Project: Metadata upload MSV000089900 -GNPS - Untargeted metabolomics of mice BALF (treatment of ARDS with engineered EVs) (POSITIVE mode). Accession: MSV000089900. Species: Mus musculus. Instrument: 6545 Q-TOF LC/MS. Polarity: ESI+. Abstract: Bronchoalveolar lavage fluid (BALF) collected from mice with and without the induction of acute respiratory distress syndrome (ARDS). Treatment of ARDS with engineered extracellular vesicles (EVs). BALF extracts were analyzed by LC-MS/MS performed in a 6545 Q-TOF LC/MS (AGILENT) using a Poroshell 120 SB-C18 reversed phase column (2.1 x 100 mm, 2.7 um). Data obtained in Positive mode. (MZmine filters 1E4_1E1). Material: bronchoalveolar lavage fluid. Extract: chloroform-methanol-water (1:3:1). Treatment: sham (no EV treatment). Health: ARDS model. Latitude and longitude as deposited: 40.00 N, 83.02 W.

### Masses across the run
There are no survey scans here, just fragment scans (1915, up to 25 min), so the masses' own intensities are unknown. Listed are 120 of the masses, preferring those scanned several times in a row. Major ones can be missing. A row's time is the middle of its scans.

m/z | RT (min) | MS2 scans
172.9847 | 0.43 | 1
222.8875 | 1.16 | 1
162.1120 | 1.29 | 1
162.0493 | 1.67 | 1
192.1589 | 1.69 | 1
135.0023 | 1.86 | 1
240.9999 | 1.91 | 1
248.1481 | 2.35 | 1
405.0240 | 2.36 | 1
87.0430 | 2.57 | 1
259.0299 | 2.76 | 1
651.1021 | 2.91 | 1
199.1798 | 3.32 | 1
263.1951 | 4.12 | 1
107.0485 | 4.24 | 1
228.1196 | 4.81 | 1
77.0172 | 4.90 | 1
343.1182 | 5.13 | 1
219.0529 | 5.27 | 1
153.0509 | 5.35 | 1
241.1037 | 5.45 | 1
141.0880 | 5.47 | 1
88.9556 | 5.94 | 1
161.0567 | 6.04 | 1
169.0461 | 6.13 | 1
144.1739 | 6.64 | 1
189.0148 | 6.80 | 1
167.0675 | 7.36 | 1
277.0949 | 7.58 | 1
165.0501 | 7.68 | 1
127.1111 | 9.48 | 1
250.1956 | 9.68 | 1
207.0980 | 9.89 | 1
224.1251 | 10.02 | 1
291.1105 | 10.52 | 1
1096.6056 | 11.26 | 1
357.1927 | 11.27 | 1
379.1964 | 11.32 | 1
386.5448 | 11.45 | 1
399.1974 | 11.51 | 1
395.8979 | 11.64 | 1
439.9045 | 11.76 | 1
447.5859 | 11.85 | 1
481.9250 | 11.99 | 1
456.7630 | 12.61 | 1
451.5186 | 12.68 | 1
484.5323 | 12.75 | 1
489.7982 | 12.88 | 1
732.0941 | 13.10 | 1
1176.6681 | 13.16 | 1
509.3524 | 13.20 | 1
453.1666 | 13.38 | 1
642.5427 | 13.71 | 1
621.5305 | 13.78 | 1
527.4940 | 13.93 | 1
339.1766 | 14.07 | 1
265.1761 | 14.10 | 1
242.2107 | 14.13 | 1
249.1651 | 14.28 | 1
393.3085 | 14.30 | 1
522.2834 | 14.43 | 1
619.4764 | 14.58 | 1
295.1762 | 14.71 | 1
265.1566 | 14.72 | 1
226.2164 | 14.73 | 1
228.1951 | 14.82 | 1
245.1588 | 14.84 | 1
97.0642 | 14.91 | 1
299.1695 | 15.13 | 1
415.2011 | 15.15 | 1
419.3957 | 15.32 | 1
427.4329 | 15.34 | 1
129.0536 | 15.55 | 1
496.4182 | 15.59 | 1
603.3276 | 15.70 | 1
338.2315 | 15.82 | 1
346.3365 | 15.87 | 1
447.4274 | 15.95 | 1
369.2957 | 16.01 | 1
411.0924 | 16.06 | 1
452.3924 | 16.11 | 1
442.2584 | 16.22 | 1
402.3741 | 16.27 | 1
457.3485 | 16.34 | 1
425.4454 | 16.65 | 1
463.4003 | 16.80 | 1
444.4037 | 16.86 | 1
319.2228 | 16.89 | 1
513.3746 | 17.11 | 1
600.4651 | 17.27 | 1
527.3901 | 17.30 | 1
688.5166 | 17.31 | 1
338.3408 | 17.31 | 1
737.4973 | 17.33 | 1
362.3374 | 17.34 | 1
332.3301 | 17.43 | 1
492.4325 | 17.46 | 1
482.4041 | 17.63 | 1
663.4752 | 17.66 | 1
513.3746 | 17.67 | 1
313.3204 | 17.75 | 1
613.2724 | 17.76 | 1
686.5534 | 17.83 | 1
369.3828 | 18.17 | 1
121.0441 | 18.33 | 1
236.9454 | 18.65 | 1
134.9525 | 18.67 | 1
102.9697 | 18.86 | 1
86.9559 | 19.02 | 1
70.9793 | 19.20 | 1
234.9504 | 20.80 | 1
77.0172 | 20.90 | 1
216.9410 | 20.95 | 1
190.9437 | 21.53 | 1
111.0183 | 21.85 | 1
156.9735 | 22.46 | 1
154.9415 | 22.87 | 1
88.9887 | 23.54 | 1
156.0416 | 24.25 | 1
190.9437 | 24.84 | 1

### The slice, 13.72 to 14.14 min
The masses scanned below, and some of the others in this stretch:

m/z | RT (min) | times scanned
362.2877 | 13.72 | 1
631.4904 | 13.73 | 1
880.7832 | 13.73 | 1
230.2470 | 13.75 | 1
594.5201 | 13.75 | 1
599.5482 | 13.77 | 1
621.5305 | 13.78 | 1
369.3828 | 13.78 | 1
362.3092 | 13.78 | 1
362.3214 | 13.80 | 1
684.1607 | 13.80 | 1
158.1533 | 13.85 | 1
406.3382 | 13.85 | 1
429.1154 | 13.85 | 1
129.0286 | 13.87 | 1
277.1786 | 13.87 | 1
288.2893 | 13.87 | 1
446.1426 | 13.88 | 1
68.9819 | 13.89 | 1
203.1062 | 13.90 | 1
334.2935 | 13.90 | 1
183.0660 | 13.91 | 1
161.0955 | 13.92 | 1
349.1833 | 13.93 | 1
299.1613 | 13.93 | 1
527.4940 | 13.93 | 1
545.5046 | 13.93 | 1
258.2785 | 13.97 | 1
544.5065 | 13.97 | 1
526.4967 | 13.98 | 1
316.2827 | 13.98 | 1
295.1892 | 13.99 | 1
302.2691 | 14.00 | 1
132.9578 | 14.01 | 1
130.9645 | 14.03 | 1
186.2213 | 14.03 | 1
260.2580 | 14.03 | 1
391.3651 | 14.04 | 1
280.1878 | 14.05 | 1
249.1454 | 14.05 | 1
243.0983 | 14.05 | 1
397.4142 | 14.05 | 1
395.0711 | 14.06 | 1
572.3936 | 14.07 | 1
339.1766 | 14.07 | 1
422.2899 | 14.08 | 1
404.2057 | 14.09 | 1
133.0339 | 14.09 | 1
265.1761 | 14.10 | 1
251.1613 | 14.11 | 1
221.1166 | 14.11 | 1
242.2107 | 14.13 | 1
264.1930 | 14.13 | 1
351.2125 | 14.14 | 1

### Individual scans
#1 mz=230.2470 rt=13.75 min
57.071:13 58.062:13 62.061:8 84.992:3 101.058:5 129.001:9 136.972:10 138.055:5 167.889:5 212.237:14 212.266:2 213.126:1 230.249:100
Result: Losses from the precursor: H2O to 212.237.

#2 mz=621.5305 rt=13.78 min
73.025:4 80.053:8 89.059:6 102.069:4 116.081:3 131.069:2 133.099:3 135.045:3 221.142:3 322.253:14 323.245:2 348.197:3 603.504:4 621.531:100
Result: Not annotated.

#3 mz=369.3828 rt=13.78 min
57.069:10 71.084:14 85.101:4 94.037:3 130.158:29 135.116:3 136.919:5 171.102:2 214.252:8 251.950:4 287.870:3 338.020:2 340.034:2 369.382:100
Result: Ranked ion formulas (unconfirmed): C23H49N2O+ 0.53. If right, neutral C23H48N2O, [M+H]+. Under C23H49N2O+: assigned ions: 214.252 C14H32N+, 135.116 C10H15+, 130.158 C8H20N+, 85.101 C6H13+, 71.084 C5H11+, 57.069 C4H9+.

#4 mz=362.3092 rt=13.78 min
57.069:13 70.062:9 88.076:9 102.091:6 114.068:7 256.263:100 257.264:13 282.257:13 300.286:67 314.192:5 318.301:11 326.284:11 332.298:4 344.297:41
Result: No annotation.

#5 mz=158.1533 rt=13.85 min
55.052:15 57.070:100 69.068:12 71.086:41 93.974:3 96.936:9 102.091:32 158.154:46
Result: Likely formula C9H19NO ([M+H]+, ion C9H20NO+). Confidence 0.98.
Annotated peaks:
  158.154 precursor
  102.091 C5H12NO+
  57.070 C4H9+

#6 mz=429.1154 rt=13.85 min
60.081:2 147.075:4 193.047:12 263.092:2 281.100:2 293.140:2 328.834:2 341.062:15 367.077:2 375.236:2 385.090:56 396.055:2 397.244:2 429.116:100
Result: Ion formula probably C22H21O9+. Another ion of the same compound would help confirm this. Confidence 0.73.
Annotated peaks:
  429.116 precursor
  385.090 C20H17O8+
  341.062 C18H13O7+

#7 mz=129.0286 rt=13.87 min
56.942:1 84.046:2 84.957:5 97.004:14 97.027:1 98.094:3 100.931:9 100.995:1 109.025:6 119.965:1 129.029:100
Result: Reads as inorganic or metal-containing ion. This scan alone may not settle the call. Confidence 0.55.

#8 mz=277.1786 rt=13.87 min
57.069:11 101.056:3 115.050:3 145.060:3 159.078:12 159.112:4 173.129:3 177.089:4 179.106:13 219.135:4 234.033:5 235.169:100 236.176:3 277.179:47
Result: Likely formula C17H24O3 ([M+H]+, ion C17H25O3+). This scan alone may not settle the call. Confidence 0.72.
Annotated peaks:
  277.179 precursor
  235.169 C15H23O2+
  179.106 C11H15O2+
  57.069 C4H9+

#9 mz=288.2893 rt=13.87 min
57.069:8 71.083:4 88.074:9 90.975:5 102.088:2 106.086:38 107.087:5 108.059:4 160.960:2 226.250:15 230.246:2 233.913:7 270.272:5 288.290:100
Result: Likely formula C17H37NO2 ([M+H]+, ion C17H38NO2+).

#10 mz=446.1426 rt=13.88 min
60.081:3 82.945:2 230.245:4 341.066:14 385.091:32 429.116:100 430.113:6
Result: Likely formula C22H20O9 ([M+NH4]+, ion C22H24NO9+). Confidence 0.91.
Candidates for C22H20O9 [M+NH4]+, with the chance of each:
  O=C1OCCOCCOC(=O)c2ccc(cc2)C(=O)OCCOC(=O)c2ccc1cc2 (0.44)
  O=C1OCCOCCOC(=O)c2cccc(c2)C(=O)OCCOC(=O)c2cccc1c2 (0.25)
  something else (0.31)
Annotated peaks:
  430.113 C21H20NO9+
  429.116 C22H21O9+
  385.091 C20H17O8+

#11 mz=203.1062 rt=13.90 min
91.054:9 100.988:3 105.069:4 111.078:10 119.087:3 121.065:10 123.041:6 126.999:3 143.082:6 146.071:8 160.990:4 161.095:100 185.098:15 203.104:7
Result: Ion formula probably C13H15O2+. This scan alone may not settle the call. Confidence 0.75.
Annotated peaks:
  203.104 precursor
  161.095 C11H13O+
  121.065 C8H9O+
  91.054 C7H7+

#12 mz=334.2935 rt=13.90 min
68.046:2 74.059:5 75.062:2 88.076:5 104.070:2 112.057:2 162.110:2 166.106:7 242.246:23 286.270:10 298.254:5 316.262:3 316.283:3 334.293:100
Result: Losses from the precursor: H2O to 316.283.

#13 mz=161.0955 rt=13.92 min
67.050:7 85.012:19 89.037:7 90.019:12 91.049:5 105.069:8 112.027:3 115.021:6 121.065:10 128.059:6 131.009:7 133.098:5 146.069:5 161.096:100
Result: Ion formula probably C11H13O+. This scan alone may not settle the call.

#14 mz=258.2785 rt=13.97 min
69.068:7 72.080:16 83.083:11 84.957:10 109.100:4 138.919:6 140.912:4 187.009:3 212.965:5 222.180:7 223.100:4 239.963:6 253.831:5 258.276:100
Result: The ion is C16H36NO+.

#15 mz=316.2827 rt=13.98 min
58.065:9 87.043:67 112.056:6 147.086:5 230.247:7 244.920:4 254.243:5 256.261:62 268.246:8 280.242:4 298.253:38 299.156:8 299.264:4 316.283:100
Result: Ion formula probably C18H38NO3+. This scan alone may not settle the call. Confidence 0.90.
Annotated peaks:
  316.283 precursor
  256.261 C16H34NO+
  230.247 C14H32NO+
  87.043 C4H7O2+
  58.065 C3H8N+

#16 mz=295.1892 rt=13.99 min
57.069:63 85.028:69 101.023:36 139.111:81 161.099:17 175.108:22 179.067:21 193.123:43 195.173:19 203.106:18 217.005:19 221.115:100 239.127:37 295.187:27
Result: Likely formula C17H26O4 ([M+H]+, ion C17H27O4+). This scan alone may not settle the call. Confidence 0.74.
Annotated peaks:
  295.187 precursor
  239.127 C13H19O4+
  195.173 C13H23O+
  139.111 C9H15O+
  101.023 C4H5O3+
  85.028 C4H5O2+
  57.069 C4H9+

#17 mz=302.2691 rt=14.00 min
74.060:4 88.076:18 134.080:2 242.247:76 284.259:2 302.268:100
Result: [M+H]+ of C17H35NO3; a weak lead is 3-[dodecyl(2-hydroxyethyl)amino]propanoic acid, CCCCCCCCCCCCN(CCO)CCC(=O)O or something close to it. Confidence 0.67.
Annotated peaks:
  302.268 precursor
  242.247 C15H32NO+
  88.076 C4H10NO+
  74.060 C3H8NO+

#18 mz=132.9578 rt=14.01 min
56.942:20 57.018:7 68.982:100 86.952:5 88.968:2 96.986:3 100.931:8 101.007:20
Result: Reads as inorganic or metal-containing ion. Confidence 0.80.

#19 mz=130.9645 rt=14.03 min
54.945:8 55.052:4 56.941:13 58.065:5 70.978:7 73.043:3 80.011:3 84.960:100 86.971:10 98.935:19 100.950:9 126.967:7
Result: Reads as inorganic or metal-containing ion. Confidence 0.80.

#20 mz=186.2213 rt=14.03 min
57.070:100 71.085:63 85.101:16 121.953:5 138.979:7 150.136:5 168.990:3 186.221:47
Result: The ion is C12H28N+. Confidence 1.00.
Annotated peaks:
  186.221 precursor
  85.101 C6H13+
  71.085 C5H11+
  57.070 C4H9+

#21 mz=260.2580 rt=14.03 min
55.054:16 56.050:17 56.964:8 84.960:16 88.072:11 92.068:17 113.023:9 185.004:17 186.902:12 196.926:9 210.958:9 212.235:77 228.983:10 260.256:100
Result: Ion formula probably C15H34NO2+. Much of the strong signal is not assigned to this ion.

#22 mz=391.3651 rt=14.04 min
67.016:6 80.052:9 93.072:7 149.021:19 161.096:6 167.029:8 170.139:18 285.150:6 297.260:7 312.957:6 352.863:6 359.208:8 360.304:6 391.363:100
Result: The ion is C23H48N2NaO+. Another ion of the same compound would help confirm this.

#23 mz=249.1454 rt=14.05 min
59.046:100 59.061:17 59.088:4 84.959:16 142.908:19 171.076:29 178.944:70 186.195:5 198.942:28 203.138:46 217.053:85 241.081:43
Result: The ion is C13H22NaO3+. Another ion of the same compound would help confirm this. Much of the strong signal is not assigned to this ion.

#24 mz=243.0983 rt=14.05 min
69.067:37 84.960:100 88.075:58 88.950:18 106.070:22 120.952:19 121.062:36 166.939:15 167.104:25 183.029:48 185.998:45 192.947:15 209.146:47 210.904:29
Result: Ion formula probably C13H16NaO3+. Another ion of the same compound would help confirm this. Much of the strong signal is not assigned to this ion.

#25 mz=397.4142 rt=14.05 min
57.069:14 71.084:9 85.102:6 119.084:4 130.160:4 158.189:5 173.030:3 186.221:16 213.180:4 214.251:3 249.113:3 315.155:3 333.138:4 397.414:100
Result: Ion formula probably C25H53N2O+.

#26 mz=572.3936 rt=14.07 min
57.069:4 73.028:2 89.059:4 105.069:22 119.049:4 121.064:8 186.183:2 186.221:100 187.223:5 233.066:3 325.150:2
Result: Ranked ion formulas (unconfirmed): C34H54NO6+ 0.66. Under C34H54NO6+: assigned ions: 186.221 C12H28N+, 121.064 C8H9O+, 105.069 C8H9+, 57.069 C4H9+.

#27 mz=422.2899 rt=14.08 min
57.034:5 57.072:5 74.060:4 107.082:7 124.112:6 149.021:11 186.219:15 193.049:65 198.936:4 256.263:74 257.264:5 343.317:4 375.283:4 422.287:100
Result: Ion formula probably C24H40NO5+. Confidence 0.80.
Annotated peaks:
  422.287 precursor
  256.263 C16H34NO+
  193.049 C10H9O4+
  124.112 C8H14N+
  74.060 C3H8NO+

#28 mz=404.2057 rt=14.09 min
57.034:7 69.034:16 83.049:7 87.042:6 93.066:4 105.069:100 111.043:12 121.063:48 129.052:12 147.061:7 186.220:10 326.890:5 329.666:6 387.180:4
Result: Likely formula C22H26O6 ([M+NH4]+, ion C22H30NO6+). Confidence 0.94.
Candidates for C22H26O6 [M+NH4]+, with the chance of each:
  Cc1ccc(C2OC3COC(c4ccc(C)cc4)OC3C(C(O)CO)O2)cc1 (0.28)
  Cc1ccc(C2OCC(C(O)C(O)C3COC(c4ccc(C)cc4)O3)O2)cc1 (0.09)
  Cc1ccccc1C1OC2COC(c3ccccc3C)OC2C(C(O)CO)O1 (0.04)
  Cc1ccc(C2OCC(C3OC(c4ccc(C)cc4)OC3C(O)CO)O2)cc1 (0.03)
  something else (0.56)
Annotated peaks:
  387.180 C22H27O6+
  121.063 C8H9O+
  111.043 C6H7O2+
  105.069 C8H9+
  83.049 C5H7O+
  69.034 C4H5O+
  57.034 C3H5O+

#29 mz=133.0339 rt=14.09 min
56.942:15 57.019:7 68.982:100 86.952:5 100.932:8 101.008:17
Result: Reads as magnesium adduct ion (MgC3H9O4+). Confidence 0.74.

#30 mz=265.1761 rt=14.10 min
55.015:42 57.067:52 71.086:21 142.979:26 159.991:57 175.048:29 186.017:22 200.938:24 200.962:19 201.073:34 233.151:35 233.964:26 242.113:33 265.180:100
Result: Losses from the precursor: CH4O to 233.151.

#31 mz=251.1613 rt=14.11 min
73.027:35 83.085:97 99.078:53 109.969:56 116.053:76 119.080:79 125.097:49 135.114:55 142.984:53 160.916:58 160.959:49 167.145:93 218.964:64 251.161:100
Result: Unknown.

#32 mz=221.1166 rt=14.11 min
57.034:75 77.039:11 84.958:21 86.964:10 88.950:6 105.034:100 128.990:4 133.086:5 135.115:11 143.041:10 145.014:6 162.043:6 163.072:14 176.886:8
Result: Ion formula probably C13H17O3+. This scan alone may not settle the call. Confidence 0.85.
Annotated peaks:
  105.034 C7H5O+
  77.039 C6H5+
  57.034 C3H5O+

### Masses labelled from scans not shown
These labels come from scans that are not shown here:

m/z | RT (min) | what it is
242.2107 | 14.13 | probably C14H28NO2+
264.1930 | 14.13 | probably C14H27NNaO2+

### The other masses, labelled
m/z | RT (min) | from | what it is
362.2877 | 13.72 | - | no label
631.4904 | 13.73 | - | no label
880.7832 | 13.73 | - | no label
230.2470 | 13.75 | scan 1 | no label
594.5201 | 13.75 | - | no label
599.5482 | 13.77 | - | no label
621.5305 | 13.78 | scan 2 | no label
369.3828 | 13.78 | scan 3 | no label
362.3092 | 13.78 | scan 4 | no label
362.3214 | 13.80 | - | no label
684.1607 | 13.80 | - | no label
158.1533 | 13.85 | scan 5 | probably C9H19NO [M+H]+
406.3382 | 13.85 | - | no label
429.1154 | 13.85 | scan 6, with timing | probably [M+H]+ of the molecule that gives 446.1426 (C22H20O9)
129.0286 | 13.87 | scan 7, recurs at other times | probably an inorganic or metal-containing ion (perhaps background, or a peak's tail)
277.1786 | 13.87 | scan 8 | probably C17H24O3 [M+H]+
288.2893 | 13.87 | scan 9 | probably C17H37NO2 [M+H]+
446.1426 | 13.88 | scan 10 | probably C22H20O9 [M+NH4]+
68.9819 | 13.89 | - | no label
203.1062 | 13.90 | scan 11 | tentatively C13H15O2+
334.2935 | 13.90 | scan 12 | no label
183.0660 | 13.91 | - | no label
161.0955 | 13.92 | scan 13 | tentatively C11H13O+
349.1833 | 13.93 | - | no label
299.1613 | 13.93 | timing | probably [M+Na]+ of the molecule that gives 277.1786 (C17H24O3)
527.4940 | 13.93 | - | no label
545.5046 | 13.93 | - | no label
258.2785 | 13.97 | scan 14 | probably C16H36NO+
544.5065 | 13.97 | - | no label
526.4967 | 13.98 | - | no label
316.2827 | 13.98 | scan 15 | tentatively C18H38NO3+
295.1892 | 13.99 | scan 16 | probably C17H26O4 [M+H]+
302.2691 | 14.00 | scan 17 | tentatively 3-[dodecyl(2-hydroxyethyl)amino]propanoic acid or an isomer, C17H35NO3 [M+H]+, usually a lab contaminant
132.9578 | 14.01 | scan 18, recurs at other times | probably an inorganic or metal-containing ion (perhaps background, or a peak's tail)
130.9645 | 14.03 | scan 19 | probably an inorganic or metal-containing ion
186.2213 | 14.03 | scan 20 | C12H28N+
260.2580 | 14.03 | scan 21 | tentatively C15H34NO2+ (the spectrum may be mixed)
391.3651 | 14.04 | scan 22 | probably C23H48N2NaO+
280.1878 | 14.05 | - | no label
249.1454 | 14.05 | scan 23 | probably C13H22NaO3+ (the spectrum may be mixed)
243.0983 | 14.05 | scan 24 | tentatively C13H16NaO3+ (the spectrum may be mixed)
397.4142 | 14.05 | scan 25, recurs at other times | tentatively C25H53N2O+ (perhaps background, or a peak's tail)
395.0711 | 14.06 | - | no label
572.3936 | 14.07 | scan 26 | no label
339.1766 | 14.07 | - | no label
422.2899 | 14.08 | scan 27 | tentatively C24H40NO5+
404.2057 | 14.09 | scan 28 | probably C22H26O6 [M+NH4]+
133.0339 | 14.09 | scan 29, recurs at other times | probably a magnesium adduct ion (perhaps background, or a peak's tail)
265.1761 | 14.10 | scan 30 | no label
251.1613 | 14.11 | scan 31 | no label
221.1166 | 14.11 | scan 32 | tentatively C13H17O3+
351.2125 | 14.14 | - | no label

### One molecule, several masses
- At 13.87 min, 2 masses probably come from one molecule, C17H24O3: 277.1786 [M+H]+ and 299.1613 [M+Na]+.
- At 13.88 min, 2 masses probably come from one molecule, C22H20O9: 446.1426 [M+NH4]+ and 429.1154 [M+H]+.